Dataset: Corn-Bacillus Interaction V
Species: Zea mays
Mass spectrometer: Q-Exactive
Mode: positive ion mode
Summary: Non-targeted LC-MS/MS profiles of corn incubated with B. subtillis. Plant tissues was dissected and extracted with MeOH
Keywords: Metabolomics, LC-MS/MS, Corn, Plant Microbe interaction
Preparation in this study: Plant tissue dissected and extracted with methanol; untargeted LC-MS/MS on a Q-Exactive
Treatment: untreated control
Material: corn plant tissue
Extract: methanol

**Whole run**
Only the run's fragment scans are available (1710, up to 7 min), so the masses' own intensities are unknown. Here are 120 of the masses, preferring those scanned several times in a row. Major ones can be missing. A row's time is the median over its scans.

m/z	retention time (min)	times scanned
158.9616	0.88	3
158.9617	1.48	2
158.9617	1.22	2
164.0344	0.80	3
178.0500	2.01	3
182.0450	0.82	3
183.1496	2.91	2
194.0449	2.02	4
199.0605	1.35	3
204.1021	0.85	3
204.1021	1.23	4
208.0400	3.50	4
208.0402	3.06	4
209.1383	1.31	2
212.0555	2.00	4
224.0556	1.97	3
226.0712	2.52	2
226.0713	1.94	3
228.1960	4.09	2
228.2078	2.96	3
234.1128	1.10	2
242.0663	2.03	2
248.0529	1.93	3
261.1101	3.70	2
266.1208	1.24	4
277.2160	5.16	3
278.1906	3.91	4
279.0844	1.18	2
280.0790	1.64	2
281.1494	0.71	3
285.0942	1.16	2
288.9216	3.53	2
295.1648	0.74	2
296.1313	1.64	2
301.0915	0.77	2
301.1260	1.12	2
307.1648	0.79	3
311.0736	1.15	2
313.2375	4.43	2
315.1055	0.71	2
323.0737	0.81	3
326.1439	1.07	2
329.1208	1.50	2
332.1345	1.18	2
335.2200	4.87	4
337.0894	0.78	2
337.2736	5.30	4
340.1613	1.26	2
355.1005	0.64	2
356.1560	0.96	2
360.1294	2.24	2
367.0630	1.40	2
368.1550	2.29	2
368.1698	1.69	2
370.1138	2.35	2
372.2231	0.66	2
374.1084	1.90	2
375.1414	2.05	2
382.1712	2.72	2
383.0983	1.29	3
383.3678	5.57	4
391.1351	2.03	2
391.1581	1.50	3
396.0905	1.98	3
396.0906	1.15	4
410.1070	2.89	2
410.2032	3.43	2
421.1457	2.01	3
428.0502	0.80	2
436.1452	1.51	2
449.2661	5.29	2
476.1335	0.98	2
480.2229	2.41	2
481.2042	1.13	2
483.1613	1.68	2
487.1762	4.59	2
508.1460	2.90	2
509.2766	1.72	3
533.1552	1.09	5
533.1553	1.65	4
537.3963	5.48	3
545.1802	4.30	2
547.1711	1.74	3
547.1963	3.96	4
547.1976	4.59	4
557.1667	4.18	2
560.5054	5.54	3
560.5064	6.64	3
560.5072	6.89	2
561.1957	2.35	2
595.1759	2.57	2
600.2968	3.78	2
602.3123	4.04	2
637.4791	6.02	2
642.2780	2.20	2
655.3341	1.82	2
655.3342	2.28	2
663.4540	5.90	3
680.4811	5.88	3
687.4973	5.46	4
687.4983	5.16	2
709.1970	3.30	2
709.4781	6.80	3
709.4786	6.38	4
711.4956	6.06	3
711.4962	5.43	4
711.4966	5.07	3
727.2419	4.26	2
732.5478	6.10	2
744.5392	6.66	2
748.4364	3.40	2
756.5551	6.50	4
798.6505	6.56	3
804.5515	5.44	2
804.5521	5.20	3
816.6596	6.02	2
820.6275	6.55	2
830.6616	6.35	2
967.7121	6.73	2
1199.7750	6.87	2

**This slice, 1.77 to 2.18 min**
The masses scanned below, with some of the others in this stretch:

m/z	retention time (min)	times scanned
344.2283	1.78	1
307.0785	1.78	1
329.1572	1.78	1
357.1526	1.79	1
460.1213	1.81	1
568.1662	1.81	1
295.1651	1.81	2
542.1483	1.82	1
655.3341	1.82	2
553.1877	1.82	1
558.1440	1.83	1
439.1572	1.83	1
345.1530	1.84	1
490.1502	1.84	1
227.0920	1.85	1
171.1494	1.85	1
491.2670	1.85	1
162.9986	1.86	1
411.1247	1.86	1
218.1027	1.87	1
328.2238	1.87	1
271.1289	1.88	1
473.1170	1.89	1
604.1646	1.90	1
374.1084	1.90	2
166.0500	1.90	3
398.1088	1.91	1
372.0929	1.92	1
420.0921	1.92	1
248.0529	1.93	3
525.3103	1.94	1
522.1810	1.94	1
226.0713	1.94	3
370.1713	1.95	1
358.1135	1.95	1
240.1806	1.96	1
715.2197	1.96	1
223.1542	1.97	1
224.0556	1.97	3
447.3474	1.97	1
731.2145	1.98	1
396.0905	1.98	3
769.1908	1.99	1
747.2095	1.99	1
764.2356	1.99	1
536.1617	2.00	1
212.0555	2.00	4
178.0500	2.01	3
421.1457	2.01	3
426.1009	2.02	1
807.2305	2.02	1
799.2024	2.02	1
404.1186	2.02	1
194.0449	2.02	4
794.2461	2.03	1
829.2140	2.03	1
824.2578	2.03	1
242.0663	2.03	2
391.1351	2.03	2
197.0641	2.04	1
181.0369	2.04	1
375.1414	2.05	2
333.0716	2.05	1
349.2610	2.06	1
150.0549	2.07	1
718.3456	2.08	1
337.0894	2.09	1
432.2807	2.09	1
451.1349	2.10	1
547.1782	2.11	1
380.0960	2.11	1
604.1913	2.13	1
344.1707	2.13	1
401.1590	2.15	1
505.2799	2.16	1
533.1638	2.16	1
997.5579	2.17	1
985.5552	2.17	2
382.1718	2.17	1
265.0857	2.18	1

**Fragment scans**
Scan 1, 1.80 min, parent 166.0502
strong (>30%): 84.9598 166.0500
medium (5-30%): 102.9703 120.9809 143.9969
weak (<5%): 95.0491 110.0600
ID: Reads as calcium adduct ion (CaC2H12N3O3+).

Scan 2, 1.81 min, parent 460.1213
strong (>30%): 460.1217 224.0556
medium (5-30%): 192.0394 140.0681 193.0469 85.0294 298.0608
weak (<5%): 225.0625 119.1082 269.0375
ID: Likely formula C20H23NO10 ([M+Na]+, ion C20H23NNaO10+). Another ion of the same compound would help confirm this.
Fragment ions:
  85.0294 C4H5O2+
  140.0681 C5H11NNaO2+
  192.0394 C8H9NaO4+•
  193.0469 C8H10NaO4+
  224.0556 C10H10NO5+
  225.0625 C10H11NO5+•
  460.1217 precursor

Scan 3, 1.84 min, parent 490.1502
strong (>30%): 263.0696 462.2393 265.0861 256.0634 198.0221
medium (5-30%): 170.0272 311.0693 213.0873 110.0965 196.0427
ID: Reads as calcium adduct ion (CaC15H34N2O11S+).

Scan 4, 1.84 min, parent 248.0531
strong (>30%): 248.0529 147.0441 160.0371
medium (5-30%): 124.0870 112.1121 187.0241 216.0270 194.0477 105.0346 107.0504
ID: Likely formula C10H11NO5 ([M+Na]+, ion C10H11NNaO5+). Another ion of the same compound would help confirm this.
Fragment ions:
  147.0441 C9H7O2+
  160.0371 C7H7NNaO2+
  187.0241 C8H6NNaO3+•
  216.0270 C9H7NNaO4+
  248.0529 precursor

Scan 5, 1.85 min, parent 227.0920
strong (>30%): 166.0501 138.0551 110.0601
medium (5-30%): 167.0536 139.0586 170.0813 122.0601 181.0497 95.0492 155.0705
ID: Best ion formula, uncertain: C11H15O5+. Some main peaks are unassigned, so the spectrum may be mixed.

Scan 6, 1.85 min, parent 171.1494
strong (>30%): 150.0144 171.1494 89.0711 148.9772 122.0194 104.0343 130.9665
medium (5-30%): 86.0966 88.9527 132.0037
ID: Best ion formula, uncertain: C9H19N2O+. The call may need more than this one scan. Some main peaks are unassigned, so the spectrum may be mixed.

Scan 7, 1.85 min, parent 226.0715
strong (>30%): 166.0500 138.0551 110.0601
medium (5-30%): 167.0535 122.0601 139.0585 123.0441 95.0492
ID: Comes out with scan 4, and together they fit one molecule, C10H11NO5, as [M+Na]+ there and [M+H]+ here. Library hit: HDMBOA; C10H11NO5; [M+H]+; COc1ccc2c(c1)OC(O)C(=O)N2OC. No standard was run, so an isomer is possible. (Benzoxazines).
Fragment ions:
  110.0601 C6H8NO+
  122.0601 C7H8NO+
  138.0551 C7H8NO2+
  166.0500 C8H8NO3+

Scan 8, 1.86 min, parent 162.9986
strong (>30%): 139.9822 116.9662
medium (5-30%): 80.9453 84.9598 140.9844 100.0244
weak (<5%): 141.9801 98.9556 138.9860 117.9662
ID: Reads as inorganic or metal-containing ion.

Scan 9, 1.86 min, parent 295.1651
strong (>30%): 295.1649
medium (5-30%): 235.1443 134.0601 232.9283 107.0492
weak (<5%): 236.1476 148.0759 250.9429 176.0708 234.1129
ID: Tentatively H-Tyr-Leu-OH, CC(C)CC(NC(=O)C(N)Cc1ccc(O)cc1)C(=O)O or a related isomer (C15H22N2O4, [M+H]+). A better scan would help confirm this.
Chance of each structure for C15H22N2O4 [M+H]+:
  H-Tyr-Leu-OH, CC(C)CC(NC(=O)C(N)Cc1ccc(O)cc1)C(=O)O (5%)
  H-Tyr-Ile-OH, CCC(C)C(NC(=O)C(N)Cc1ccc(O)cc1)C(=O)O (5%)
  CCCCC(NC(=O)C(N)Cc1ccc(O)cc1)C(=O)O (3%)
  none of these (87%)
Fragment ions:
  107.0492 C7H7O+
  134.0601 C8H8NO+
  148.0759 C9H10NO+
  176.0708 C10H10NO2+
  234.1129 C13H16NO3+
  235.1443 C13H19N2O2+
  295.1649 precursor

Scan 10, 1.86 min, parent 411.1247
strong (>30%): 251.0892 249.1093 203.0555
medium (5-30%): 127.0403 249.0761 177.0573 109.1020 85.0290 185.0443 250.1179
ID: Low-mass fragments fit 109.1020 C8H13+, 85.0290 C4H5O2+. No formula scored well. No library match.

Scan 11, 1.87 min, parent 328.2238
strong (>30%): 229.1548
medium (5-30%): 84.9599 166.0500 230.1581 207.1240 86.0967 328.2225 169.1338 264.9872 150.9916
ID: Likely formula C16H29N3O4 ([M+H]+, ion C16H30N3O4+). A better scan would help confirm this.
Chance of each structure for C16H29N3O4 [M+H]+:
  CCC(C)C(NC(=O)C1CCCN1C(=O)C(N)C(C)C)C(=O)O (26%)
  Diprotin B, CC(C)CC(NC(=O)C1CCCN1C(=O)C(N)C(C)C)C(=O)O (23%)
  Ile-Pro-Val, CCC(C)C(N)C(=O)N1CCCC1C(=O)NC(C(=O)O)C(C)C (4%)
  none of these (47%)
Fragment ions:
  86.0967 C5H12N+
  166.0500 C8H8NO3+
  169.1338 C9H17N2O+
  229.1548 C11H21N2O3+
  328.2225 precursor

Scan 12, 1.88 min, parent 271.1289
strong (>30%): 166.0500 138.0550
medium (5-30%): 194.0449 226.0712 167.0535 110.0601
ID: Best ion formula, uncertain: C12H19N2O5+.
Chance of each structure for C12H15NO5 [M+NH4]+:
  CCOC1Oc2cc(OC)ccc2N(OC)C1=O (in silico) (11%)
  none of these (89%)
Fragment ions:
  110.0601 C6H8NO+
  138.0550 C7H8NO2+
  166.0500 C8H8NO3+
  194.0449 C9H8NO4+
  226.0712 C10H12NO5+

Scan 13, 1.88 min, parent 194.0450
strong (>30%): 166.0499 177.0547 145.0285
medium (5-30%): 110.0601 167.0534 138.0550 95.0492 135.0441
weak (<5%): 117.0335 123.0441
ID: Composition C9H8NO4+; not identified further.
Fragment ions:
  95.0492 C6H7O+
  110.0601 C6H8NO+
  117.0335 C8H5O+
  123.0441 C7H7O2+
  135.0441 C8H7O2+
  138.0550 C7H8NO2+
  166.0499 C8H8NO3+

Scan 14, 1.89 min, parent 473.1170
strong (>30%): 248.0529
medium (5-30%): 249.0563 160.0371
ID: Comes out with scan 7, and the two masses fit one molecule, C10H11NO5, as [M+H]+ there and [2M+Na]+ here. That would make the ion C20H22N2NaO10+.
Fragment ions:
  160.0371 C7H7NNaO2+
  248.0529 C10H11NNaO5+

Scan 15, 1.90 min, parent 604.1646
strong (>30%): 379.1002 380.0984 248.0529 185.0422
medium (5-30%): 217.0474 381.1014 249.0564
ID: Likely formula C26H31NO14 ([M+Na]+, ion C26H31NNaO14+).
Fragment ions:
  185.0422 C6H10NaO5+
  217.0474 C10H10NaO4+
  248.0529 C10H11NNaO5+
  379.1002 C16H20NaO9+
  380.0984 C17H18NO9+

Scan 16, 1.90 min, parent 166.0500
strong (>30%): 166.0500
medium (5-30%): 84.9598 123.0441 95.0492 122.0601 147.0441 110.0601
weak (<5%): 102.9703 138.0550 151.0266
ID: Composition C8H8NO3+; not identified further. May be an in-source fragment.

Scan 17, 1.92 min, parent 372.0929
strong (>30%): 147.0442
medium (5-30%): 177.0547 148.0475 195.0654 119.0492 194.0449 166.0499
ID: Best ion formula, uncertain: C15H18NO10+.
Fragment ions:
  119.0492 C8H7O+
  147.0442 C9H7O2+
  166.0499 C8H8NO3+
  177.0547 C10H9O3+
  194.0449 C9H8NO4+
  195.0654 C10H11O4+

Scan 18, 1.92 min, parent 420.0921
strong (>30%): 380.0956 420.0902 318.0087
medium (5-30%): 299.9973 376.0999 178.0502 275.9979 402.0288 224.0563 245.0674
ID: Likely formula C17H19NO10 ([M+Na]+, ion C17H19NNaO10+). A better scan would help confirm this.
Chance of each structure for C17H19NO10 [M+Na]+:
  O=C(O)CC(=O)OCC1OC(OC2C(O)=Nc3ccccc32)C(O)C(O)C1O (in silico) (11%)
  O=C(O)CC(=O)OCC1OC(Oc2cc3cc[nH]c3cc2O)C(O)C(O)C1O (3%)
  none of these (86%)
Fragment ions:
  178.0502 C9H8NO3+
  224.0563 C10H10NO5+
  245.0674 C13H11NO4+•
  275.9979 C8H6NO10+
  299.9973 C8H7NNaO10+
  376.0999 C16H19NNaO8+
  420.0902 precursor

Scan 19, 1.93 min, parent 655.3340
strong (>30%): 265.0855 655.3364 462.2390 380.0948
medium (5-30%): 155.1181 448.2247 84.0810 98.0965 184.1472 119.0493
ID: Likely formula C34H46N4O9 ([M+H]+, ion C34H47N4O9+). A better scan would help confirm this.
Fragment ions:
  84.0810 C5H10N+
  98.0965 C6H12N+
  119.0493 C8H7O+
  155.1181 C8H15N2O+
  265.0855 C17H13O3+
  380.0948 C15H16N4O8+•
  448.2247 C26H30N3O4+
  462.2390 C27H32N3O4+
  655.3364 precursor

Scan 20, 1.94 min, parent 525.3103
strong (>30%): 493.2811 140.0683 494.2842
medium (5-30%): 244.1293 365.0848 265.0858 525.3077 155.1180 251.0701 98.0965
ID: Likely formula C29H40N4O5 ([M+H]+, ion C29H41N4O5+). A better scan would help confirm this.
Chance of each structure for C29H40N4O5 [M+H]+:
  COc1cc(C=CC(=O)N(CCCNCCCCNCCCN)C(=O)C=Cc2ccc(O)cc2)ccc1O (13%)
  COc1cc(C=CC(=O)N2CCCCNCCCNC(c3ccc(O)cc3)CC(=O)NCCC2)ccc1O (in silico) (7%)
  none of these (80%)
Fragment ions:
  98.0965 C6H12N+
  155.1180 C8H15N2O+
  244.1293 C10H18N3O4+
  251.0701 C16H11O3+
  265.0858 C17H13O3+
  493.2811 C28H37N4O4+
  525.3077 precursor

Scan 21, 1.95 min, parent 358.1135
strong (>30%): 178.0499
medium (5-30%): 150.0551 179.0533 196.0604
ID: [M+H]+ of C15H19NO9; probably HMBOA + O-Hex, COc1ccc2c(c1)OC(OC1OC(CO)C(O)C(O)C1O)C(=O)N2 or a near isomer.
Fragment ions:
  150.0551 C8H8NO2+
  178.0499 C9H8NO3+
  196.0604 C9H10NO4+

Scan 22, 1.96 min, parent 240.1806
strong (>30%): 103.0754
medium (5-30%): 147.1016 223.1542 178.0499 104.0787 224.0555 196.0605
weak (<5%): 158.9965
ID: C10H22O5, seen as [M+NH4]+; assigned to Tetraglyme, COCCOCCOCCOCCOC. Class: Organooxygen compounds.
Chance of each structure for C10H22O5 [M+NH4]+:
  Tetraglyme, COCCOCCOCCOCCOC (97%)
  none of these (3%)
Fragment ions:
  103.0754 C5H11O2+ (piece *CCOCCOC)
  147.1016 C7H15O3+ (piece *CCOCCOCCOC)
  223.1542 C10H23O5+

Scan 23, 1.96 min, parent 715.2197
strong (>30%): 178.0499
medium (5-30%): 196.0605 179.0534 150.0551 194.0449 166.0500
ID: Elutes with scan 21, and together they fit one molecule, C15H19NO9, as [M+H]+ there and [2M+H]+ here. So this ion is probably C30H39N2O18+.
Fragment ions:
  150.0551 C8H8NO2+
  166.0500 C8H8NO3+
  178.0499 C9H8NO3+
  194.0449 C9H8NO4+
  196.0605 C9H10NO4+

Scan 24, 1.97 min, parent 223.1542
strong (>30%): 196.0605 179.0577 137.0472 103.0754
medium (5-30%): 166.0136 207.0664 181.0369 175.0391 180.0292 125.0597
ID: Appears at about the same time as scan 22, and together they fit one molecule, C10H22O5, as [M+NH4]+ there and [M+H]+ here. The ion is then C10H23O5+.

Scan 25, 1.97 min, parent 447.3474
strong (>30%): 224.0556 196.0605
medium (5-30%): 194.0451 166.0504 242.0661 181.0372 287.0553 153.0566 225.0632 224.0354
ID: Composition C28H47O4+; not identified further. A better scan would help confirm this. Some main peaks are unassigned, so the spectrum may be mixed.

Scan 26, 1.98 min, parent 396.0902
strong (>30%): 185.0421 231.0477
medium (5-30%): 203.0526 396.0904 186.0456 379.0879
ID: [M+Na]+ of C15H19NO10; probably DIMBOA + O-Hex, COc1ccc2c(c1)OC(OC1OC(CO)C(O)C(O)C1O)C(=O)N2O or a near isomer.
Fragment ions:
  185.0421 C6H10NaO5+
  203.0526 C6H12NaO6+
  231.0477 C7H12NaO7+
  396.0904 precursor

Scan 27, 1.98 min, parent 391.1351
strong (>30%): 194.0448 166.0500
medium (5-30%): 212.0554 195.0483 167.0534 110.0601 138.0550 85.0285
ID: Elutes with scan 26, and the two masses fit one molecule, C15H19NO10, as [M+Na]+ there and [M+NH4]+ here. [M+NH4]+ of C15H19NO10: DIMBOA + O-Hex, COc1ccc2c(c1)OC(OC1OC(CO)C(O)C(O)C1O)C(=O)N2O, or an isomer much like it. Class: Organooxygen compounds.
Fragment ions:
  85.0285 C4H5O2+
  110.0601 C6H8NO+
  138.0550 C7H8NO2+
  166.0500 C8H8NO3+
  194.0448 C9H8NO4+
  212.0554 C9H10NO5+

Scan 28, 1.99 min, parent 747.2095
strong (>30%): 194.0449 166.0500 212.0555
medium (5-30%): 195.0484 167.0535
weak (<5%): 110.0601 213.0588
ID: Best ion formula, uncertain: C30H39N2O20+. Class: Organooxygen compounds.
Fragment ions:
  110.0601 C6H8NO+
  166.0500 C8H8NO3+
  194.0449 C9H8NO4+
  212.0555 C9H10NO5+

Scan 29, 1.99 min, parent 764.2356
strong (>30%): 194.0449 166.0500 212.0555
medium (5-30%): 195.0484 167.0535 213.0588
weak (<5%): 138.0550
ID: Best ion formula, uncertain: C30H42N3O20+. Another ion of the same compound would help confirm this.
Fragment ions:
  138.0550 C7H8NO2+
  166.0500 C8H8NO3+
  194.0449 C9H8NO4+
  212.0555 C9H10NO5+

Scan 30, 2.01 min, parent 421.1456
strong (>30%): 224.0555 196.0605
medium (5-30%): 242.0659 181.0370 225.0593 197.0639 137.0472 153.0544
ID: [M+NH4]+ of C16H21NO11; probably COc1ccc2c(c1OC)OC(OC1OC(CO)C(O)C(O)C1O)C(=O)N2O or a near isomer.
Fragment ions:
  153.0544 C8H9O3+
  181.0370 C8H7NO4+•
  196.0605 C9H10NO4+
  224.0555 C10H10NO5+
  242.0659 C10H12NO6+

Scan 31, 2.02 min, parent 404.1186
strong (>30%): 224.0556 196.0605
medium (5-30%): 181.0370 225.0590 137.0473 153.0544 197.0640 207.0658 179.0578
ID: Elutes with scan 30, and the two masses fit one molecule, C16H21NO11, as [M+NH4]+ there and [M+H]+ here. Tentatively COc1ccc2c(c1OC)OC(OC1OC(CO)C(O)C(O)C1O)C(=O)N2O or a related isomer (C16H21NO11, [M+H]+). Class: Organooxygen compounds.
Fragment ions:
  137.0473 C7H7NO2+•
  153.0544 C8H9O3+
  181.0370 C8H7NO4+•
  196.0605 C9H10NO4+
  207.0658 C11H11O4+
  224.0556 C10H10NO5+

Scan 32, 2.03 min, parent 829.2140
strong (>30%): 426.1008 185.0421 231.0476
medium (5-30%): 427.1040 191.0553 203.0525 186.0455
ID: Elutes with scan 30, and together they fit one molecule, C16H21NO11, as [M+NH4]+ there and [2M+Na]+ here. So this ion is probably C32H42N2NaO22+.
Fragment ions:
  185.0421 C6H10NaO5+
  191.0553 C7H11O6+
  203.0525 C6H12NaO6+
  231.0476 C7H12NaO7+
  426.1008 C16H21NNaO11+

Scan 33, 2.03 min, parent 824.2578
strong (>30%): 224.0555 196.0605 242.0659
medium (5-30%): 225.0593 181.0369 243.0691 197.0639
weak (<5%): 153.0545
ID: Comes out with scan 30, and together they fit one molecule, C16H21NO11, as [M+NH4]+ there and [2M+NH4]+ here. So this ion is probably C32H46N3O22+.
Fragment ions:
  153.0545 C8H9O3+
  181.0369 C8H7NO4+•
  196.0605 C9H10NO4+
  224.0555 C10H10NO5+
  242.0659 C10H12NO6+

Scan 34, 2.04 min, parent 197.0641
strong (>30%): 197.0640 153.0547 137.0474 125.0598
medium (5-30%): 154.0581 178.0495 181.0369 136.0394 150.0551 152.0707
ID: Likely formula C9H9NO4 ([M+H]+, ion C9H10NO4+). The selected precursor is its M+1 isotope peak.

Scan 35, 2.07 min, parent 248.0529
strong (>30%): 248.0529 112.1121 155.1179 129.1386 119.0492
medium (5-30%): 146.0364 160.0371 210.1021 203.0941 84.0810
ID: This mass peaks at the same time as that of scan 7, and together they fit one molecule, C10H11NO5, as [M+H]+ there and [M+Na]+ here. That would make the ion C10H11NNaO5+.

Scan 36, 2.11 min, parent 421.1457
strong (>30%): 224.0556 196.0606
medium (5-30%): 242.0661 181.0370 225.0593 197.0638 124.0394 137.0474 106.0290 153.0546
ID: [M+NH4]+ of C16H21NO11; probably COc1ccc2c(c1OC)OC(OC1OC(CO)C(O)C(O)C1O)C(=O)N2O or a near isomer. Class: Organooxygen compounds.
Fragment ions:
  106.0290 C6H4NO+
  124.0394 C6H6NO2+
  153.0546 C8H9O3+
  181.0370 C8H7NO4+•
  196.0606 C9H10NO4+
  224.0556 C10H10NO5+
  242.0661 C10H12NO6+

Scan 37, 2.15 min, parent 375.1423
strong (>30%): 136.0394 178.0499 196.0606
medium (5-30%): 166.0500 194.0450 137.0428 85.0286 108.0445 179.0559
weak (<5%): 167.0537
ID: Low-mass fragments fit 108.0445 C6H6NO+, 85.0286 C4H5O2+. No formula scored well. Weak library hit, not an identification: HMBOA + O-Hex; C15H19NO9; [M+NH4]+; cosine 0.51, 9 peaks.

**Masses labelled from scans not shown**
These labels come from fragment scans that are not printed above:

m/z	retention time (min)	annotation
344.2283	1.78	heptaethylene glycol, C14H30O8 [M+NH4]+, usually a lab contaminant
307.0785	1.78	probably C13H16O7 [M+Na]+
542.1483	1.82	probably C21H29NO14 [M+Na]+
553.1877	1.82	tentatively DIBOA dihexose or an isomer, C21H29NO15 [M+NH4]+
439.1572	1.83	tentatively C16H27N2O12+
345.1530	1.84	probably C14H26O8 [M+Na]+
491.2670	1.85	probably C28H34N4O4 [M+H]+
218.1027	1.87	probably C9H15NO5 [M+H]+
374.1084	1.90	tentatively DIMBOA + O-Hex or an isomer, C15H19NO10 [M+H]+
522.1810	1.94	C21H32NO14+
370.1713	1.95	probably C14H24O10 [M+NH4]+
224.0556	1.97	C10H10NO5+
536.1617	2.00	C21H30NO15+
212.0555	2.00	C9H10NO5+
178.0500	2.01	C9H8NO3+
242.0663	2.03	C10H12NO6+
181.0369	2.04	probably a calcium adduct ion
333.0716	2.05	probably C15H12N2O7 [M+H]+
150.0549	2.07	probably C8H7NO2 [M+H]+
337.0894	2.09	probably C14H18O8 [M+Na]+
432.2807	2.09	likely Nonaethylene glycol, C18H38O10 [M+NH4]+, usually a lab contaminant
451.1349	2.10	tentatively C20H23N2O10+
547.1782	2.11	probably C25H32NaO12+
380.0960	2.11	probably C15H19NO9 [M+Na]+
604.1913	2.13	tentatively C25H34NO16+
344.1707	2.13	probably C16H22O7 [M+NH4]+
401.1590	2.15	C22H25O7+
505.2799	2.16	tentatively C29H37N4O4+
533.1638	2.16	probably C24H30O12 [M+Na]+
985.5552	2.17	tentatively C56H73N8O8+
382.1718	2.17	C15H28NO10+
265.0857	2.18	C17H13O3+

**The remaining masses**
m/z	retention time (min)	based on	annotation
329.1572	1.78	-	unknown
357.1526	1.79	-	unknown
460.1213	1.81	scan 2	probably C20H23NO10 [M+Na]+
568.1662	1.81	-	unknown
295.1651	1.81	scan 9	tentatively H-Tyr-Leu-OH or an isomer, C15H22N2O4 [M+H]+
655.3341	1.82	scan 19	probably C34H46N4O9 [M+H]+
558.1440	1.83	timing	probably [M+Na]+ of the molecule that gives 553.1877 (tentatively DIBOA dihexose or an isomer)
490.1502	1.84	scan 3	probably a calcium adduct ion
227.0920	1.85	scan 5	tentatively C11H15O5+ (the spectrum may be mixed)
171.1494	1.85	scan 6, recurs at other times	tentatively C9H19N2O+ (the spectrum may be mixed) (perhaps background, or a peak's tail)
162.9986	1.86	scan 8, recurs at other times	probably an inorganic or metal-containing ion (perhaps background, or a peak's tail)
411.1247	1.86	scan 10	unknown
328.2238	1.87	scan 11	probably C16H29N3O4 [M+H]+
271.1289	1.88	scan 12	tentatively C12H19N2O5+
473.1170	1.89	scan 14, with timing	probably [2M+Na]+ of the molecule that gives 226.0713 (putatively HDMBOA)
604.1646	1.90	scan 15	probably C26H31NO14 [M+Na]+
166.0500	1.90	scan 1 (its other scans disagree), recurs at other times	probably a calcium adduct ion (perhaps background, or a peak's tail)
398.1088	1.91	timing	probably [M+H]+ of the molecule that gives 420.0921 (C17H19NO10)
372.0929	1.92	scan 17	tentatively C15H18NO10+
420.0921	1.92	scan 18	probably C17H19NO10 [M+Na]+
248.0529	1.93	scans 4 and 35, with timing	probably [M+Na]+ of the molecule that gives 226.0713 (putatively HDMBOA)
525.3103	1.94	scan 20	probably C29H40N4O5 [M+H]+
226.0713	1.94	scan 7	putatively HDMBOA, C10H11NO5 [M+H]+
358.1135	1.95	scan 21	likely HMBOA + O-Hex or an isomer, C15H19NO9 [M+H]+
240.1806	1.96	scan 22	Tetraglyme, C10H22O5 [M+NH4]+, usually a lab contaminant
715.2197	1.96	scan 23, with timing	probably [2M+H]+ of the molecule that gives 358.1135 (likely HMBOA + O-Hex or an isomer)
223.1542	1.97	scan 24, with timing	probably [M+H]+ of the molecule that gives 240.1806 (Tetraglyme), usually a lab contaminant
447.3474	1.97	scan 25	probably C28H47O4+ (the spectrum may be mixed)
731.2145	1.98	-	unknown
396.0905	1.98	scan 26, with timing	probably [M+Na]+ of the molecule that gives 391.1351 (DIMBOA + O-Hex or an isomer)
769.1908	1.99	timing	probably [2M+Na]+ of the molecule that gives 391.1351 (DIMBOA + O-Hex or an isomer)
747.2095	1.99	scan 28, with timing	probably [2M+H]+ of the molecule that gives 391.1351 (DIMBOA + O-Hex or an isomer)
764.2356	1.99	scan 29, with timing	probably [2M+NH4]+ of the molecule that gives 391.1351 (DIMBOA + O-Hex or an isomer)
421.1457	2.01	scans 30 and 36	likely COc1ccc2c(c1OC)OC(OC1OC(CO)C(O)C(O)C1O)C(=O)N2O or an isomer, C16H21NO11 [M+NH4]+
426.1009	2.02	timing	probably [M+Na]+ of the molecule that gives 421.1457 (C16H21NO11)
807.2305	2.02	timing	probably [2M+H]+ of the molecule that gives 421.1457 (C16H21NO11)
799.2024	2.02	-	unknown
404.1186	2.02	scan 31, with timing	probably [M+H]+ of the molecule that gives 421.1457 (C16H21NO11)
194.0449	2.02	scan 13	C9H8NO4+
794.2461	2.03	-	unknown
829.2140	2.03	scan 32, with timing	probably [2M+Na]+ of the molecule that gives 421.1457 (C16H21NO11)
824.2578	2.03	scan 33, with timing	probably [2M+NH4]+ of the molecule that gives 421.1457 (C16H21NO11)
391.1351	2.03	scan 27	DIMBOA + O-Hex or an isomer, C15H19NO10 [M+NH4]+
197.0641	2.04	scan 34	perhaps an isotope peak of C9H10NO4+
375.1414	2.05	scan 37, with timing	probably [M+NH4]+ of the molecule that gives 380.0960 (C15H19NO9)
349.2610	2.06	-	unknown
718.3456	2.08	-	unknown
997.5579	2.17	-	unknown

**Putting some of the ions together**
- At 1.82 min, 2 masses probably come from one molecule, tentatively DIBOA dihexose or an isomer (C21H29NO15): 553.1877 [M+NH4]+ and 558.1440 [M+Na]+.
- At 1.92 min, 2 masses probably come from one molecule, C17H19NO10: 420.0921 [M+Na]+ and 398.1088 [M+H]+.
- At 1.94 min, 3 masses probably come from one molecule, putatively HDMBOA (C10H11NO5): 226.0713 [M+H]+, 248.0529 [M+Na]+ and 473.1170 [2M+Na]+.
- At 1.95 min, 2 masses probably come from one molecule, likely HMBOA + O-Hex or an isomer (C15H19NO9): 358.1135 [M+H]+ and 715.2197 [2M+H]+.
- At 1.96 min, 2 masses probably come from one molecule, Tetraglyme (C10H22O5), usually a lab contaminant: 240.1806 [M+NH4]+ and 223.1542 [M+H]+.
- At 2.01 min, 6 masses probably come from one molecule, likely COc1ccc2c(c1OC)OC(OC1OC(CO)C(O)C(O)C1O)C(=O)N2O or an isomer (C16H21NO11): 421.1457 [M+NH4]+, 404.1186 [M+H]+, 426.1009 [M+Na]+, 807.2305 [2M+H]+, 829.2140 [2M+Na]+ and 824.2578 [2M+NH4]+.
- At 2.03 min, 5 masses probably come from one molecule, DIMBOA + O-Hex or an isomer (C15H19NO10): 391.1351 [M+NH4]+, 396.0905 [M+Na]+, 747.2095 [2M+H]+, 769.1908 [2M+Na]+ and 764.2356 [2M+NH4]+.
- At 2.11 min, 2 masses probably come from one molecule, C15H19NO9: 380.0960 [M+Na]+ and 375.1414 [M+NH4]+.